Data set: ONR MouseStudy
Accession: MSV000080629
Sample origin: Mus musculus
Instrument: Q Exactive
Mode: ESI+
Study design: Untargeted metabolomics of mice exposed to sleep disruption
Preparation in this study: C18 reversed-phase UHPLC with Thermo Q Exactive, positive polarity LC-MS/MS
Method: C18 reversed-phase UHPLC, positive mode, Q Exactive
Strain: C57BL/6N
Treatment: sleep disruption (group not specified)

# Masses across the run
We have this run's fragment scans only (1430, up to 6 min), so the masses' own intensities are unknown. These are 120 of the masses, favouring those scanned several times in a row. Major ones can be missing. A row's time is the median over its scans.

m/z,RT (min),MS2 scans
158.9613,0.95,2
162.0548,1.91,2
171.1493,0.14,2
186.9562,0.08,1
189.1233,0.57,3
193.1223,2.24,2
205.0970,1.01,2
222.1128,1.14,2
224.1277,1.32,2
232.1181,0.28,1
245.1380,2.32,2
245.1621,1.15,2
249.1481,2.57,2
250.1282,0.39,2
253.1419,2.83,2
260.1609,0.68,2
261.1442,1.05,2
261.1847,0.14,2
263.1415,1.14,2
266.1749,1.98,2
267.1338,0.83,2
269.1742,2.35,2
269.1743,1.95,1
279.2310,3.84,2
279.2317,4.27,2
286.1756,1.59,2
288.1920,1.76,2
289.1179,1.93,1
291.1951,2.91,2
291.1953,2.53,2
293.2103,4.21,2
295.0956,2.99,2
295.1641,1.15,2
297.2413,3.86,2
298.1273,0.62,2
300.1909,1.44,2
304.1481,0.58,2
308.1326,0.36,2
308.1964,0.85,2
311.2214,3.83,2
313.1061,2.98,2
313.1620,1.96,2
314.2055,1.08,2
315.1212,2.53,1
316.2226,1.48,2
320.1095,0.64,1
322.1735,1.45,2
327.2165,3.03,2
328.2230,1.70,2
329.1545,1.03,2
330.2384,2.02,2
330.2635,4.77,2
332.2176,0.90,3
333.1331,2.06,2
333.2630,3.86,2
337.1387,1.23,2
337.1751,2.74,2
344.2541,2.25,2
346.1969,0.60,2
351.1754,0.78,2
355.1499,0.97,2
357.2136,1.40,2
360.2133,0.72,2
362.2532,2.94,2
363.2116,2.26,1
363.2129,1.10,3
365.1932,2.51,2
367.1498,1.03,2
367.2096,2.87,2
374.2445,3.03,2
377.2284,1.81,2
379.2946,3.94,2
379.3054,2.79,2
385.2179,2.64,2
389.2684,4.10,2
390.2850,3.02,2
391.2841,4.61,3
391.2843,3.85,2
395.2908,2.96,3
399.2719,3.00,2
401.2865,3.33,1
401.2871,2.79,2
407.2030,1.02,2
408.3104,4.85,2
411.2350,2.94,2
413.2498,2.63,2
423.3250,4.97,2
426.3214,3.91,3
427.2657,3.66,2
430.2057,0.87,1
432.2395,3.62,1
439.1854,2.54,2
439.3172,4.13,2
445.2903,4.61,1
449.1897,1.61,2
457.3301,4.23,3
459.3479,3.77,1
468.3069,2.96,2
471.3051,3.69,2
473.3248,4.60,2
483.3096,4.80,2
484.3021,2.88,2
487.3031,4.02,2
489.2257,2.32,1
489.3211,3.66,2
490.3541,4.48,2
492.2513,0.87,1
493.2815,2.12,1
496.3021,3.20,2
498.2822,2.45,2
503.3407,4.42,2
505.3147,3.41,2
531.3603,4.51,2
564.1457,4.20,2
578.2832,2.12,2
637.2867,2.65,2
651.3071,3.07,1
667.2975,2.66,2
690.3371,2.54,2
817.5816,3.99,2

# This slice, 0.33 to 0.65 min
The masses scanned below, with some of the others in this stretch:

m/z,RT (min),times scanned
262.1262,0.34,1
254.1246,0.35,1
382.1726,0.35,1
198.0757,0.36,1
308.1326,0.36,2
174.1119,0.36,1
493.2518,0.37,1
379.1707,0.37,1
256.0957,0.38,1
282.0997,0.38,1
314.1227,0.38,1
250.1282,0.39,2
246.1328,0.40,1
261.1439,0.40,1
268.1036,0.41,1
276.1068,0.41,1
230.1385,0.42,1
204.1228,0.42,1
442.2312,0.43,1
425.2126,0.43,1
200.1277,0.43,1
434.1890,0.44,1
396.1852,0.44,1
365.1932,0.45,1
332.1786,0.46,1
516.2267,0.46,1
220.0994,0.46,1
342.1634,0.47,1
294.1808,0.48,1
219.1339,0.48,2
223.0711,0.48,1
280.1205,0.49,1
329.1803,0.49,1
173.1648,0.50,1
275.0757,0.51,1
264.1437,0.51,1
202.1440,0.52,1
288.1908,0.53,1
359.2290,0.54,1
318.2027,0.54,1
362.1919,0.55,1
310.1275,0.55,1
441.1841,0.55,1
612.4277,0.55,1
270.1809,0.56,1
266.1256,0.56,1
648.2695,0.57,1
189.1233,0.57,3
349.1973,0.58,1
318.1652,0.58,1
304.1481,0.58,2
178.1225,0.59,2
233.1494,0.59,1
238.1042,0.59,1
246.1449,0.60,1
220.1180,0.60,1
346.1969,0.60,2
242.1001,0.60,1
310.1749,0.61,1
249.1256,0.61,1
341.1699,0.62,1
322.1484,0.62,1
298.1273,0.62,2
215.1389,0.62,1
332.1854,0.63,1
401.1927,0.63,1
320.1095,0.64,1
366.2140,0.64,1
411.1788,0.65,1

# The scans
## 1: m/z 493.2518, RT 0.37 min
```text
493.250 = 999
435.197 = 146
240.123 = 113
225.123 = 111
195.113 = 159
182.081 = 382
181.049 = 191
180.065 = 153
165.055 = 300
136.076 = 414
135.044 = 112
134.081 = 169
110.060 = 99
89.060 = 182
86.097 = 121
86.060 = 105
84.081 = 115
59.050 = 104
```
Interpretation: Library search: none. Tentative formulas, best first: C25H37N2O8+ 0.37; C23H38N2NaO8+ 0.12. Small ions: 134.081 C5H12NO3+, 89.060 C4H9O2+, 86.097 C5H12N+, 86.060 C4H8NO+, 84.081 C5H10N+, 59.050 C3H7O+.

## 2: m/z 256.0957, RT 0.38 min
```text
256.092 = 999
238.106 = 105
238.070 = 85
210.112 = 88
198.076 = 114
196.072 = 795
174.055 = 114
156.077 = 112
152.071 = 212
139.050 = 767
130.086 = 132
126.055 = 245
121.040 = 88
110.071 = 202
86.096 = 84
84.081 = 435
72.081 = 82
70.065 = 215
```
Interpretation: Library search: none. No formula scored well. Small ions: 86.096 C5H12N+, 84.081 C5H10N+, 72.081 C4H10N+, 70.065 C4H8N+.

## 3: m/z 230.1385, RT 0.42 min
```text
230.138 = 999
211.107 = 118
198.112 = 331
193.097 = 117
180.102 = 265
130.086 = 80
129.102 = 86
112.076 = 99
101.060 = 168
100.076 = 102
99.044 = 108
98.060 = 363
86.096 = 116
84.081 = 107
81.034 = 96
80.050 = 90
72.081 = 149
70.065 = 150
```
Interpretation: Ion formula C11H20NO4+; adduct and structure open.
Fragment ions:
m/z 70.065 C4H8N+
m/z 72.081 C4H10N+
m/z 80.050 C5H6N+
m/z 81.034 C5H5O+
m/z 84.081 C5H10N+
m/z 86.096 C5H12N+
m/z 98.060 C5H8NO+
m/z 99.044 C5H7O2+
m/z 100.076 C5H10NO+
m/z 101.060 C5H9O2+
m/z 112.076 C6H10NO+
m/z 130.086 C6H12NO2+
m/z 180.102 C10H14NO2+
m/z 198.112 C10H16NO3+
m/z 230.138 C11H20NO4+ (precursor)

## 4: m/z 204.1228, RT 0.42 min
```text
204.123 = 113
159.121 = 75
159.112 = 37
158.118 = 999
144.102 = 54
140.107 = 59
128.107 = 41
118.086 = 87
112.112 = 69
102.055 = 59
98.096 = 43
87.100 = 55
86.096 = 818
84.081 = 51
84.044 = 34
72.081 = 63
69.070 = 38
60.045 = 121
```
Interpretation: Ion formula C9H18NO4+; adduct and structure open. Class: Carboxylic acids and derivatives.
Fragment ions:
m/z 60.045 C2H6NO+
m/z 72.081 C4H10N+
m/z 84.081 C5H10N+
m/z 86.096 C5H12N+
m/z 98.096 C6H12N+
m/z 102.055 C4H8NO2+
m/z 112.112 C7H14N+
m/z 118.086 C5H12NO2+
m/z 128.107 C7H14NO+
m/z 140.107 C8H14NO+
m/z 144.102 C7H14NO2+
m/z 158.118 C8H16NO2+
m/z 204.123 C9H18NO4+ (precursor)

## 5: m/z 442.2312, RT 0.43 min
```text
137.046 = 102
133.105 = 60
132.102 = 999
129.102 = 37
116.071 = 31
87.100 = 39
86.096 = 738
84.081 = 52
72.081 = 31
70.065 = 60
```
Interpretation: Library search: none. No formula scored well. Small ions: 86.096 C5H12N+, 84.081 C5H10N+, 70.065 C4H8N+.

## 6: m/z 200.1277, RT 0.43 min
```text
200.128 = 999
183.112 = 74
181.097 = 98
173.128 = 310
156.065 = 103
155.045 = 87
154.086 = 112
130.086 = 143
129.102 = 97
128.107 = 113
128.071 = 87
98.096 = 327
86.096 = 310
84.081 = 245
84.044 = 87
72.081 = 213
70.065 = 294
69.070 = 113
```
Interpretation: Ion formula C10H18NO3+; adduct and structure open.
Fragment ions:
m/z 69.070 C5H9+
m/z 70.065 C4H8N+
m/z 72.081 C4H10N+
m/z 84.044 C4H6NO+
m/z 84.081 C5H10N+
m/z 86.096 C5H12N+
m/z 98.096 C6H12N+
m/z 128.071 C6H10NO2+
m/z 128.107 C7H14NO+
m/z 130.086 C6H12NO2+
m/z 154.086 C8H12NO2+
m/z 156.065 C7H10NO3+
m/z 200.128 C10H18NO3+ (precursor)

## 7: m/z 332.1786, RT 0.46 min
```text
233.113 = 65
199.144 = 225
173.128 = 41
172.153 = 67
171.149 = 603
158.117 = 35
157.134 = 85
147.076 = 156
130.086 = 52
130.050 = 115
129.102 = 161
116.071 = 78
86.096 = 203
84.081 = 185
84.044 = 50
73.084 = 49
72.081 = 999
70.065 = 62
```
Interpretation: C14H26N3O6+; most likely C14H25N3O6 as [M+H]+. No structure assigned.
Possible structures for C14H25N3O6 [M+H]+ (probability):
Val-Val-Asp, CC(C)C(N)C(=O)NC(C(=O)NC(CC(=O)O)C(=O)O)C(C)C 0.16
none of these 0.84
Fragment ions:
m/z 70.065 C4H8N+
m/z 72.081 C4H10N+
m/z 84.044 C4H6NO+
m/z 84.081 C5H10N+
m/z 86.096 C5H12N+
m/z 116.071 C5H10NO2+
m/z 129.102 C6H13N2O+
m/z 130.050 C5H8NO3+
m/z 130.086 C6H12NO2+
m/z 147.076 C5H11N2O3+
m/z 157.134 C8H17N2O+
m/z 171.149 C9H19N2O+
m/z 173.128 C8H17N2O2+
m/z 199.144 C10H19N2O2+
m/z 233.113 C9H17N2O5+

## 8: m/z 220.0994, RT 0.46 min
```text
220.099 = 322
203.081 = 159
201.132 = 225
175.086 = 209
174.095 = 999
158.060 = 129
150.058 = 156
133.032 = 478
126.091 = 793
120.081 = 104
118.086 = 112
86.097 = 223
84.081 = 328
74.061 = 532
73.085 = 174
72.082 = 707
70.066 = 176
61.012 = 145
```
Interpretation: C9H18NO3S+; most likely C9H17NO3S as [M+H]+. No structure assigned. Class: Carboxylic acids and derivatives. A better scan would help confirm this.
Possible structures for C9H17NO3S [M+H]+ (probability):
CSCCC(NC(C)C(C)=O)C(=O)O (in silico) 0.09
2-(2-methylpropanoylamino)-4-methylsulfanylbutanoic acid, CSCCC(NC(=O)C(C)C)C(=O)O (in silico) 0.03
none of these 0.88
Fragment ions:
m/z 84.081 C5H10N+
m/z 86.097 C5H12N+
m/z 118.086 C5H12NO2+
m/z 120.081 C8H10N+
m/z 126.091 C7H12NO+
m/z 133.032 C5H9O2S+
m/z 150.058 C5H12NO2S+
m/z 174.095 C8H16NOS+
m/z 220.099 C9H18NO3S+ (precursor)

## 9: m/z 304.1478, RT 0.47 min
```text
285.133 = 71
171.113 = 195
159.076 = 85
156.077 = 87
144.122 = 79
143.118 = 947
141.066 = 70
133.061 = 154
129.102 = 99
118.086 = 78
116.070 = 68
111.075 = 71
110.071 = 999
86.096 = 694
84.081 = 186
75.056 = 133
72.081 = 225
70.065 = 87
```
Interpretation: C12H22N3O6+; most likely C12H21N3O6 as [M+H]+. No structure assigned.
Fragment ions:
m/z 70.065 C4H8N+
m/z 72.081 C4H10N+
m/z 75.056 C2H7N2O+
m/z 84.081 C5H10N+
m/z 86.096 C5H12N+
m/z 110.071 C5H8N3+
m/z 116.070 C5H10NO2+
m/z 118.086 C5H12NO2+
m/z 129.102 C6H13N2O+
m/z 133.061 C4H9N2O3+
m/z 141.066 C6H9N2O2+
m/z 143.118 C7H15N2O+
m/z 156.077 C6H10N3O2+
m/z 159.076 C6H11N2O3+
m/z 171.113 C8H15N2O2+

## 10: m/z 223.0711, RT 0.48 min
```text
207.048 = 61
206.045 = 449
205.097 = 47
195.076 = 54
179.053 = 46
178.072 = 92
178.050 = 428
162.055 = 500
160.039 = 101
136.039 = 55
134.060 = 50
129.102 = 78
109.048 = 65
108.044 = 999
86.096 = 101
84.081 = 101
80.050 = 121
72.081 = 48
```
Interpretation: C10H11N2O4+; most likely C10H10N2O4 as [M+H]+. No structure assigned.
Fragment ions:
m/z 80.050 C5H6N+
m/z 108.044 C6H6NO+
m/z 134.060 C8H8NO+
m/z 136.039 C7H6NO2+
m/z 160.039 C9H6NO2+
m/z 162.055 C9H8NO2+
m/z 178.050 C9H8NO3+
m/z 195.076 C9H11N2O3+
m/z 206.045 C10H8NO4+

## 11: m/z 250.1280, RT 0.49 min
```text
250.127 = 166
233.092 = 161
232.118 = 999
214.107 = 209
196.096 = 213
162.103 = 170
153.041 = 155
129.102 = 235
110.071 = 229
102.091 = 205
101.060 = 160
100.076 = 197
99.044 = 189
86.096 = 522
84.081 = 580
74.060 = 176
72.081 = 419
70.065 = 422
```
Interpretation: C10H20NO6+; most likely C10H19NO6 as [M+H]+. No structure assigned.
Possible structures for C10H19NO6 [M+H]+ (probability):
Conagenin, CC(O)C(C)C(O)C(=O)NC(C)(CO)C(=O)O 0.23
CC(C)C(NCC(=O)C(O)C(O)CO)C(=O)O 0.11
none of these 0.66
Fragment ions:
m/z 70.065 C4H8N+
m/z 72.081 C4H10N+
m/z 74.060 C3H8NO+
m/z 84.081 C5H10N+
m/z 86.096 C5H12N+
m/z 99.044 C5H7O2+
m/z 100.076 C5H10NO+
m/z 101.060 C5H9O2+
m/z 102.091 C5H12NO+
m/z 196.096 C10H14NO3+
m/z 214.107 C10H16NO4+
m/z 232.118 C10H18NO5+
m/z 250.127 C10H20NO6+ (precursor)

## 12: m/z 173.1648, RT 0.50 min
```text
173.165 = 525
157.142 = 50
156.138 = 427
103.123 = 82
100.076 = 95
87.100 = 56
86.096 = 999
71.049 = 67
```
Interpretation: C9H21N2O+; most likely C9H20N2O as [M+H]+. No structure assigned. Class: Carboximidic acids and derivatives.
Possible structures for C9H20N2O [M+H]+ (probability):
N-(5-aminopentyl)butanamide, CCCC(=O)NCCCCCN (in silico) 0.11
N-(5-aminopentyl)-2-methylpropanamide, CC(C)C(=O)NCCCCCN 0.05
none of these 0.84
Fragment ions:
m/z 71.049 C4H7O+
m/z 86.096 C5H12N+
m/z 100.076 C5H10NO+
m/z 103.123 C5H15N2+
m/z 156.138 C9H18NO+
m/z 173.165 C9H21N2O+ (precursor)

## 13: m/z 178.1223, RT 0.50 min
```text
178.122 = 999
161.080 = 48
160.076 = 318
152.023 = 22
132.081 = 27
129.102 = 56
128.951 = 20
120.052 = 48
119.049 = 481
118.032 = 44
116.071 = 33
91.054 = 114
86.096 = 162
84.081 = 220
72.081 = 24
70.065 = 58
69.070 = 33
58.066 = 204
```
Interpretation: Ion formula C11H16NO+; adduct and structure open.
Possible structures for C11H16NO [M]+ (probability):
(2-formylphenyl)methyl-trimethylazanium, C[N+](C)(C)Cc1ccccc1C=O 0.38
(3-formylphenyl)methyl-trimethylazanium, C[N+](C)(C)Cc1cccc(C=O)c1 0.18
trimethyl(phenacyl)azanium, C[N+](C)(C)CC(=O)c1ccccc1 0.08
(4-formylphenyl)methyl-trimethylazanium, C[N+](C)(C)Cc1ccc(C=O)cc1 0.05
none of these 0.31
Fragment ions:
m/z 58.066 C3H8N+
m/z 69.070 C5H9+
m/z 70.065 C4H8N+
m/z 72.081 C4H10N+
m/z 84.081 C5H10N+
m/z 86.096 C5H12N+
m/z 91.054 C7H7+
m/z 119.049 C8H7O+
m/z 132.081 C9H10N+
m/z 178.122 C11H16NO+ (precursor)

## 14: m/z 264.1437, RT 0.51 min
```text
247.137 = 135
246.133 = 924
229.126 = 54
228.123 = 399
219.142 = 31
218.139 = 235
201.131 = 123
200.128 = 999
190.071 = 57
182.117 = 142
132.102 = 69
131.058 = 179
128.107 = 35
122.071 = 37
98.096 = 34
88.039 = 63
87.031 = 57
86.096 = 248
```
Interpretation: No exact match. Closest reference: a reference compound, CC(C)CC(NC(C=O)C(O)C(O)C(O)CO)C(=O)O ([M+H]+ 294.1547), shifted by -30.0106 (-CH2O). Formula C11H21NO6, [M+H]+. Treat the relationship as a lead only.
Fragment ions:
m/z 86.096 C5H12N+
m/z 88.039 C3H6NO2+
m/z 98.096 C6H12N+
m/z 128.107 C7H14NO+
m/z 132.102 C6H14NO2+
m/z 182.117 C10H16NO2+
m/z 190.071 C7H12NO5+
m/z 200.128 C10H18NO3+
m/z 218.139 C10H20NO4+
m/z 228.123 C11H18NO4+
m/z 246.133 C11H20NO5+

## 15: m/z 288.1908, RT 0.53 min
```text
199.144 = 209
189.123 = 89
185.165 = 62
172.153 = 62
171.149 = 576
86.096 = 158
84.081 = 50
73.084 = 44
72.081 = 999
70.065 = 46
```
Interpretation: C13H26N3O4+; most likely C13H25N3O4 as [M+H]+. No structure assigned. Class: Polypeptides.
Possible structures for C13H25N3O4 [M+H]+ (probability):
Val-Val-Ala, CC(NC(=O)C(NC(=O)C(N)C(C)C)C(C)C)C(=O)O 0.27
Val-Ala-Val, CC(NC(=O)C(N)C(C)C)C(=O)NC(C(=O)O)C(C)C 0.07
none of these 0.66
Fragment ions:
m/z 70.065 C4H8N+
m/z 72.081 C4H10N+
m/z 84.081 C5H10N+
m/z 86.096 C5H12N+
m/z 171.149 C9H19N2O+
m/z 185.165 C10H21N2O+
m/z 189.123 C8H17N2O3+
m/z 199.144 C10H19N2O2+

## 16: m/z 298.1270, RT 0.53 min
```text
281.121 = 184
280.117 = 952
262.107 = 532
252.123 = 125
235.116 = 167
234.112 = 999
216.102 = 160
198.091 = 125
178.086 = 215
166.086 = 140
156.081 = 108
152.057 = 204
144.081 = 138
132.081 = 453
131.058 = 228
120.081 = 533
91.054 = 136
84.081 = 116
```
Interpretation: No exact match. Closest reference: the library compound, O=CC(NC(Cc1ccccc1)C(=O)O)C(O)C(O)C(O)CO ([M+H]+ 328.1391), shifted by -30.0106 (-CH2O). Likely C14H19NO6, observed as [M+H]+. The scaffold is a hypothesis.
Fragment ions:
m/z 91.054 C7H7+
m/z 120.081 C8H10N+
m/z 132.081 C9H10N+
m/z 144.081 C10H10N+
m/z 156.081 C11H10N+
m/z 166.086 C9H12NO2+
m/z 178.086 C10H12NO2+
m/z 198.091 C13H12NO+
m/z 216.102 C13H14NO2+
m/z 234.112 C13H16NO3+
m/z 252.123 C13H18NO4+
m/z 262.107 C14H16NO4+
m/z 280.117 C14H18NO5+

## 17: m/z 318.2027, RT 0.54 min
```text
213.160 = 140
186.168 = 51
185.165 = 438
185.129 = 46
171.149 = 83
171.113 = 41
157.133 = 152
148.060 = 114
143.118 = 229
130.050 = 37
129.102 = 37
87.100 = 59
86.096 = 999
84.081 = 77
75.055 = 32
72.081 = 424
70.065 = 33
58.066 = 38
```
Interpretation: C14H28N3O5+; most likely C14H27N3O5 as [M+H]+. No structure assigned. Class: Polypeptides.
Fragment ions:
m/z 72.081 C4H10N+
m/z 84.081 C5H10N+
m/z 86.096 C5H12N+
m/z 143.118 C7H15N2O+
m/z 148.060 C5H10NO4+
m/z 157.133 C8H17N2O+
m/z 171.113 C8H15N2O2+
m/z 171.149 C9H19N2O+
m/z 185.129 C9H17N2O2+
m/z 185.165 C10H21N2O+
m/z 213.160 C11H21N2O2+

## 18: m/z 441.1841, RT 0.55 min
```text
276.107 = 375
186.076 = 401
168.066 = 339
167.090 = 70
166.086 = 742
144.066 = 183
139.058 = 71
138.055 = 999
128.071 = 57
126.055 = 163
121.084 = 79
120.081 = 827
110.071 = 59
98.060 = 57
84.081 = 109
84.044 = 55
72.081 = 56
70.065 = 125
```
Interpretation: C20H29N2O9+; most likely C20H28N2O9 as [M+H]+. No structure assigned.
Fragment ions:
m/z 70.065 C4H8N+
m/z 72.081 C4H10N+
m/z 84.044 C4H6NO+
m/z 84.081 C5H10N+
m/z 98.060 C5H8NO+
m/z 120.081 C8H10N+
m/z 126.055 C6H8NO2+
m/z 128.071 C6H10NO2+
m/z 138.055 C7H8NO2+
m/z 144.066 C6H10NO3+
m/z 166.086 C9H12NO2+
m/z 168.066 C8H10NO3+
m/z 186.076 C8H12NO4+
m/z 276.107 C11H18NO7+

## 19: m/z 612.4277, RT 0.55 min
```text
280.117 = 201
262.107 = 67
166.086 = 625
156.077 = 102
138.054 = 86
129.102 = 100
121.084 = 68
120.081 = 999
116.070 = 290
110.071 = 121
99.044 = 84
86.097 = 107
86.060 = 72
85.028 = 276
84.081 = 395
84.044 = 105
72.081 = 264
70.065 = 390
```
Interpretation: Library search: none. No formula scored well. Small ions: 120.081 C8H10N+, 116.070 C5H10NO2+, 86.097 C5H12N+, 86.060 C4H8NO+, 85.028 C4H5O2+, 84.081 C5H10N+, 84.044 C4H6NO+, 72.081 C4H10N+, 70.065 C4H8N+.

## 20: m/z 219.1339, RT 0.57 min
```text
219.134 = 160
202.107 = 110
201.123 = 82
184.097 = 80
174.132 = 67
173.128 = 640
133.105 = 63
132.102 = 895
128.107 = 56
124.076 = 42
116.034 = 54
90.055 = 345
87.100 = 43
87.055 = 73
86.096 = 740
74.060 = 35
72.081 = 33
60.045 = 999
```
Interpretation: C9H18N2O4, seen as [M+H]+. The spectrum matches Serylleucine, CC(C)CC(NC(=O)C(N)CO)C(=O)O (MSI level 2). The isomer Ser-Ile (CCC(C)C(NC(=O)C(N)CO)C(=O)O) fits about as well.
Fragment ions:
m/z 60.045 C2H6NO+
m/z 72.081 C4H10N+
m/z 86.096 C5H12N+
m/z 87.055 C3H7N2O+
m/z 90.055 C3H8NO2+
m/z 128.107 C7H14NO+
m/z 132.102 C6H14NO2+
m/z 173.128 C8H17N2O2+
m/z 184.097 C9H14NO3+
m/z 201.123 C9H17N2O3+
m/z 202.107 C9H16NO4+
m/z 219.134 C9H19N2O4+ (precursor)

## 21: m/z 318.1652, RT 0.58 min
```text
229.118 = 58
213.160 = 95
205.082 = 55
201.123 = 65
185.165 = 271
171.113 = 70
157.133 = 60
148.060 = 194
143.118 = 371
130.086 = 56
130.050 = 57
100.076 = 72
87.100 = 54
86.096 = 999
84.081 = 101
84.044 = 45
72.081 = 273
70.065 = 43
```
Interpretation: C13H24N3O6+; most likely C13H23N3O6 as [M+H]+. No structure assigned.
Fragment ions:
m/z 70.065 C4H8N+
m/z 72.081 C4H10N+
m/z 84.044 C4H6NO+
m/z 84.081 C5H10N+
m/z 86.096 C5H12N+
m/z 100.076 C5H10NO+
m/z 130.050 C5H8NO3+
m/z 130.086 C6H12NO2+
m/z 143.118 C7H15N2O+
m/z 148.060 C5H10NO4+
m/z 157.133 C8H17N2O+
m/z 171.113 C8H15N2O2+
m/z 185.165 C10H21N2O+
m/z 201.123 C9H17N2O3+
m/z 205.082 C7H13N2O5+
m/z 213.160 C11H21N2O2+
m/z 229.118 C10H17N2O4+

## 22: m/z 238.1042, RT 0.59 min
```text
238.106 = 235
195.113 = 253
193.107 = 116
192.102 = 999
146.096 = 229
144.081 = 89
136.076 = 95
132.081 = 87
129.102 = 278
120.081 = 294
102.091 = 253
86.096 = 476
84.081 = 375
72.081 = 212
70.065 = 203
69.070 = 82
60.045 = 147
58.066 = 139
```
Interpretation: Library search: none. No formula scored well. Small ions: 86.096 C5H12N+, 84.081 C5H10N+, 72.081 C4H10N+, 70.065 C4H8N+, 69.070 C5H9+, 60.045 C2H6NO+, 58.066 C3H8N+.

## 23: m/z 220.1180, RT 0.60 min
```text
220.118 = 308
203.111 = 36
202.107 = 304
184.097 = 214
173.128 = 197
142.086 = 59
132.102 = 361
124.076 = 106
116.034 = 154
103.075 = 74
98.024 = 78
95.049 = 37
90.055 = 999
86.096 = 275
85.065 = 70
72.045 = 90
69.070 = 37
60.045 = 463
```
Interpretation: Level 3: C9H17NO5 | [M+H]+ | pantothenic acid or isomer | OC(C(=O)NCCC(=O)O)C(C)(C)CO. (Organic oxygen compounds / Organooxygen compounds).
Fragment ions:
m/z 69.070 C5H9+
m/z 72.045 C3H6NO+
m/z 85.065 C5H9O+
m/z 86.096 C5H12N+
m/z 90.055 C3H8NO2+
m/z 95.049 C6H7O+
m/z 98.024 C4H4NO2+
m/z 103.075 C5H11O2+
m/z 116.034 C4H6NO3+
m/z 124.076 C7H10NO+
m/z 142.086 C7H12NO2+
m/z 184.097 C9H14NO3+
m/z 202.107 C9H16NO4+
m/z 220.118 C9H18NO5+ (precursor)

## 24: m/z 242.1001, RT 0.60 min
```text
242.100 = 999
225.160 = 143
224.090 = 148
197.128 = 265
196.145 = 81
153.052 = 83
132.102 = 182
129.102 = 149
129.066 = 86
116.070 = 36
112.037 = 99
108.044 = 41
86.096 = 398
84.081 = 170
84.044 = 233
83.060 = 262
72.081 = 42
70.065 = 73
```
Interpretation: Appears at about the same time as scan 23, and the two masses fit one molecule, C9H17NO5, as [M+H]+ there and [M+Na]+ here. Likely pantothenic acid, CC(C)(CO)C(O)C(=O)NCCC(=O)O (C9H17NO5, [M+Na]+).
Possible structures for C9H17NO5 [M+Na]+ (probability):
pantothenic acid, CC(C)(CO)C(O)C(=O)NCCC(=O)O 0.73
none of these 0.27
Fragment ions:
m/z 70.065 C4H8N+
m/z 72.081 C4H10N+
m/z 84.044 C4H6NO+
m/z 84.081 C5H10N+
m/z 86.096 C5H12N+
m/z 108.044 C6H6NO+
m/z 112.037 C3H7NNaO2+
m/z 116.070 C5H10NO2+
m/z 132.102 C6H14NO2+
m/z 153.052 C6H10NaO3+
m/z 224.090 C9H15NNaO4+
m/z 242.100 C9H17NNaO5+ (precursor)

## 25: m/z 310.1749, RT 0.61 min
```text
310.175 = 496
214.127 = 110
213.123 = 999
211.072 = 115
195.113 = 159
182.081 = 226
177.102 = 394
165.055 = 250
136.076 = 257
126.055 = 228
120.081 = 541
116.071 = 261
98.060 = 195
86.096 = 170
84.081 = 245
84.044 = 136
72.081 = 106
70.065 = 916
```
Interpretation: [M+H]+ of C15H23N3O4; a weak lead is Pro-Pro-Pro, O=C(O)C1CCCN1C(=O)C1CCCN1C(=O)C1CCCN1 or something close to it. Class: Polypeptides.
Fragment ions:
m/z 70.065 C4H8N+
m/z 72.081 C4H10N+
m/z 84.044 C4H6NO+
m/z 84.081 C5H10N+
m/z 86.096 C5H12N+
m/z 98.060 C5H8NO+
m/z 116.071 C5H10NO2+
m/z 120.081 C8H10N+
m/z 126.055 C6H8NO2+
m/z 136.076 C8H10NO+
m/z 165.055 C9H9O3+
m/z 177.102 C10H13N2O+
m/z 182.081 C9H12NO3+
m/z 195.113 C10H15N2O2+
m/z 211.072 C9H11N2O4+
m/z 213.123 C10H17N2O3+
m/z 310.175 C15H24N3O4+ (precursor)

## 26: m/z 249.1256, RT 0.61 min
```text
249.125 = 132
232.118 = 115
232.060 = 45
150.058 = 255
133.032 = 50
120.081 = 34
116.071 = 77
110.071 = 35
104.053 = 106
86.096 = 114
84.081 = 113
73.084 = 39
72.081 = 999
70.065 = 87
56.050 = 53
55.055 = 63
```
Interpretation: Level 3: C10H20N2O3S | [M+H]+ | CSCCC(NC(=O)C(N)C(C)C)C(=O)O or isomer.
Fragment ions:
m/z 55.055 C4H7+
m/z 56.050 C3H6N+
m/z 70.065 C4H8N+
m/z 72.081 C4H10N+
m/z 84.081 C5H10N+
m/z 86.096 C5H12N+
m/z 104.053 C4H10NS+
m/z 133.032 C5H9O2S+
m/z 150.058 C5H12NO2S+
m/z 249.125 C10H21N2O3S+ (precursor)

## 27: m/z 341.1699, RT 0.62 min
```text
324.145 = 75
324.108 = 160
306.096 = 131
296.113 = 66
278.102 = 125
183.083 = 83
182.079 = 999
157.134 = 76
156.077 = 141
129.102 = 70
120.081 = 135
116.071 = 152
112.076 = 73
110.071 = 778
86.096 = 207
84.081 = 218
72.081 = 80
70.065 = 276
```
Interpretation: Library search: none. No formula scored well. Small ions: 129.102 C6H13N2O+, 120.081 C8H10N+, 116.071 C5H10NO2+, 86.096 C5H12N+, 84.081 C5H10N+, 72.081 C4H10N+, 70.065 C4H8N+.

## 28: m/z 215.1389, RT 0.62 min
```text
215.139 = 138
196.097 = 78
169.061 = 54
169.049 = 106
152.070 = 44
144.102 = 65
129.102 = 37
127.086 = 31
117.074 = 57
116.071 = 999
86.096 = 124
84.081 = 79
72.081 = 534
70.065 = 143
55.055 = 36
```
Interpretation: Tentative: Valylproline (C10H18N2O3, [M+H]+), CC(C)C(N)C(=O)N1CCCC1C(=O)O, or a close isomer.
Fragment ions:
m/z 55.055 C4H7+
m/z 70.065 C4H8N+
m/z 72.081 C4H10N+
m/z 84.081 C5H10N+
m/z 86.096 C5H12N+
m/z 116.071 C5H10NO2+
m/z 127.086 C6H11N2O+
m/z 129.102 C6H13N2O+
m/z 152.070 C8H10NO2+
m/z 215.139 C10H19N2O3+ (precursor)

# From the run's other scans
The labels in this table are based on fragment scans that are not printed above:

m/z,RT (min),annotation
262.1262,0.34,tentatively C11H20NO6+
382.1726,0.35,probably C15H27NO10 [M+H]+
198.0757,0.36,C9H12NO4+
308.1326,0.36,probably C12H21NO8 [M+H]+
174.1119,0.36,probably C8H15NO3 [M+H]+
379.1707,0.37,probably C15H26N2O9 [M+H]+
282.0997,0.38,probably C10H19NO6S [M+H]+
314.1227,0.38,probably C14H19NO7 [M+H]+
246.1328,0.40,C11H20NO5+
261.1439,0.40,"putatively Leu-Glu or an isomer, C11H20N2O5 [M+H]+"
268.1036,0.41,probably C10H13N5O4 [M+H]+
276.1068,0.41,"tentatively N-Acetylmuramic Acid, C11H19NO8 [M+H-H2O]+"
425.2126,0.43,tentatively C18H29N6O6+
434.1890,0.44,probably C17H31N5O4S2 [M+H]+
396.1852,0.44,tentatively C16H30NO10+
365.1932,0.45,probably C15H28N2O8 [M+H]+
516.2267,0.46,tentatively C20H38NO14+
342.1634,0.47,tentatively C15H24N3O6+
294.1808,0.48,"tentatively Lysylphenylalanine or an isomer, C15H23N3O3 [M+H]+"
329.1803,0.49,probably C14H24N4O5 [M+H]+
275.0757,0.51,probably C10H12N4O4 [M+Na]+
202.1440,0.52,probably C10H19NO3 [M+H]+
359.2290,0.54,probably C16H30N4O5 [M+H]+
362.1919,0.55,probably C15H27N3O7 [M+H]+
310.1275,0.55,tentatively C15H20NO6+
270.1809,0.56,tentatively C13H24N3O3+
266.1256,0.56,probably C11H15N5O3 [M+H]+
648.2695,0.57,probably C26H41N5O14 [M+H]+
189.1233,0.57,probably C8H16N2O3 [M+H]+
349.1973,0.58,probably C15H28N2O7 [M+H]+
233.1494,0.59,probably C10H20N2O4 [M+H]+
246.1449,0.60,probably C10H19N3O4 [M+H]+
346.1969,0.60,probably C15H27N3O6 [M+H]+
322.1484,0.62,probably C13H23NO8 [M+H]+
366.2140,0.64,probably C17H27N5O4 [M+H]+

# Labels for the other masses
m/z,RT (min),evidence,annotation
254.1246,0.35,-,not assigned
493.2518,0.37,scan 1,not assigned
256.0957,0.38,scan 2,not assigned
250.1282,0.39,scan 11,probably C10H19NO6 [M+H]+
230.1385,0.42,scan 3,C11H20NO4+
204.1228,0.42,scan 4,C9H18NO4+
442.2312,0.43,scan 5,not assigned
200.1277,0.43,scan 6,C10H18NO3+
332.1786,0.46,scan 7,probably C14H25N3O6 [M+H]+
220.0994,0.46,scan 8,probably C9H17NO3S [M+H]+
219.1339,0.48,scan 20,"putatively Serylleucine or an isomer, C9H18N2O4 [M+H]+"
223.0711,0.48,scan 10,probably C10H10N2O4 [M+H]+
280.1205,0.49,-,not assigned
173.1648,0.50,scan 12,probably C9H20N2O [M+H]+
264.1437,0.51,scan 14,probably C11H21NO6 [M+H]+
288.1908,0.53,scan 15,probably C13H25N3O4 [M+H]+
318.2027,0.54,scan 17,probably C14H27N3O5 [M+H]+
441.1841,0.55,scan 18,probably C20H28N2O9 [M+H]+
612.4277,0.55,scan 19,not assigned
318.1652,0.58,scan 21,probably C13H23N3O6 [M+H]+
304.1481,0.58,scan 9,probably C12H21N3O6 [M+H]+
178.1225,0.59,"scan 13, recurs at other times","C11H16NO+ (perhaps background, or a peak's tail)"
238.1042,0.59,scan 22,not assigned
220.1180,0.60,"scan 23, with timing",probably [M+H]+ of the molecule that gives 242.1001 (likely pantothenic acid)
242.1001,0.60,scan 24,"likely pantothenic acid, C9H17NO5 [M+Na]+"
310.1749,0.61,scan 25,"tentatively Pro-Pro-Pro or an isomer, C15H23N3O4 [M+H]+"
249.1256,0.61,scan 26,"tentatively CSCCC(NC(=O)C(N)C(C)C)C(=O)O or an isomer, C10H20N2O3S [M+H]+"
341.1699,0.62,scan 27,not assigned
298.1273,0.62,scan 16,probably C14H19NO6 [M+H]+
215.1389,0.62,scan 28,"tentatively Valylproline or an isomer, C10H18N2O3 [M+H]+"
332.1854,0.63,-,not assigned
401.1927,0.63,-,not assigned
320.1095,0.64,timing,probably [M+Na]+ of the molecule that gives 298.1273 (C14H19NO6)
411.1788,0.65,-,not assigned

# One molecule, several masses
- At 0.60 min, 2 masses probably come from one molecule, likely pantothenic acid (C9H17NO5): 242.1001 [M+Na]+ and 220.1180 [M+H]+.
- At 0.62 min, 2 masses probably come from one molecule, C14H19NO6: 298.1273 [M+H]+ and 320.1095 [M+Na]+.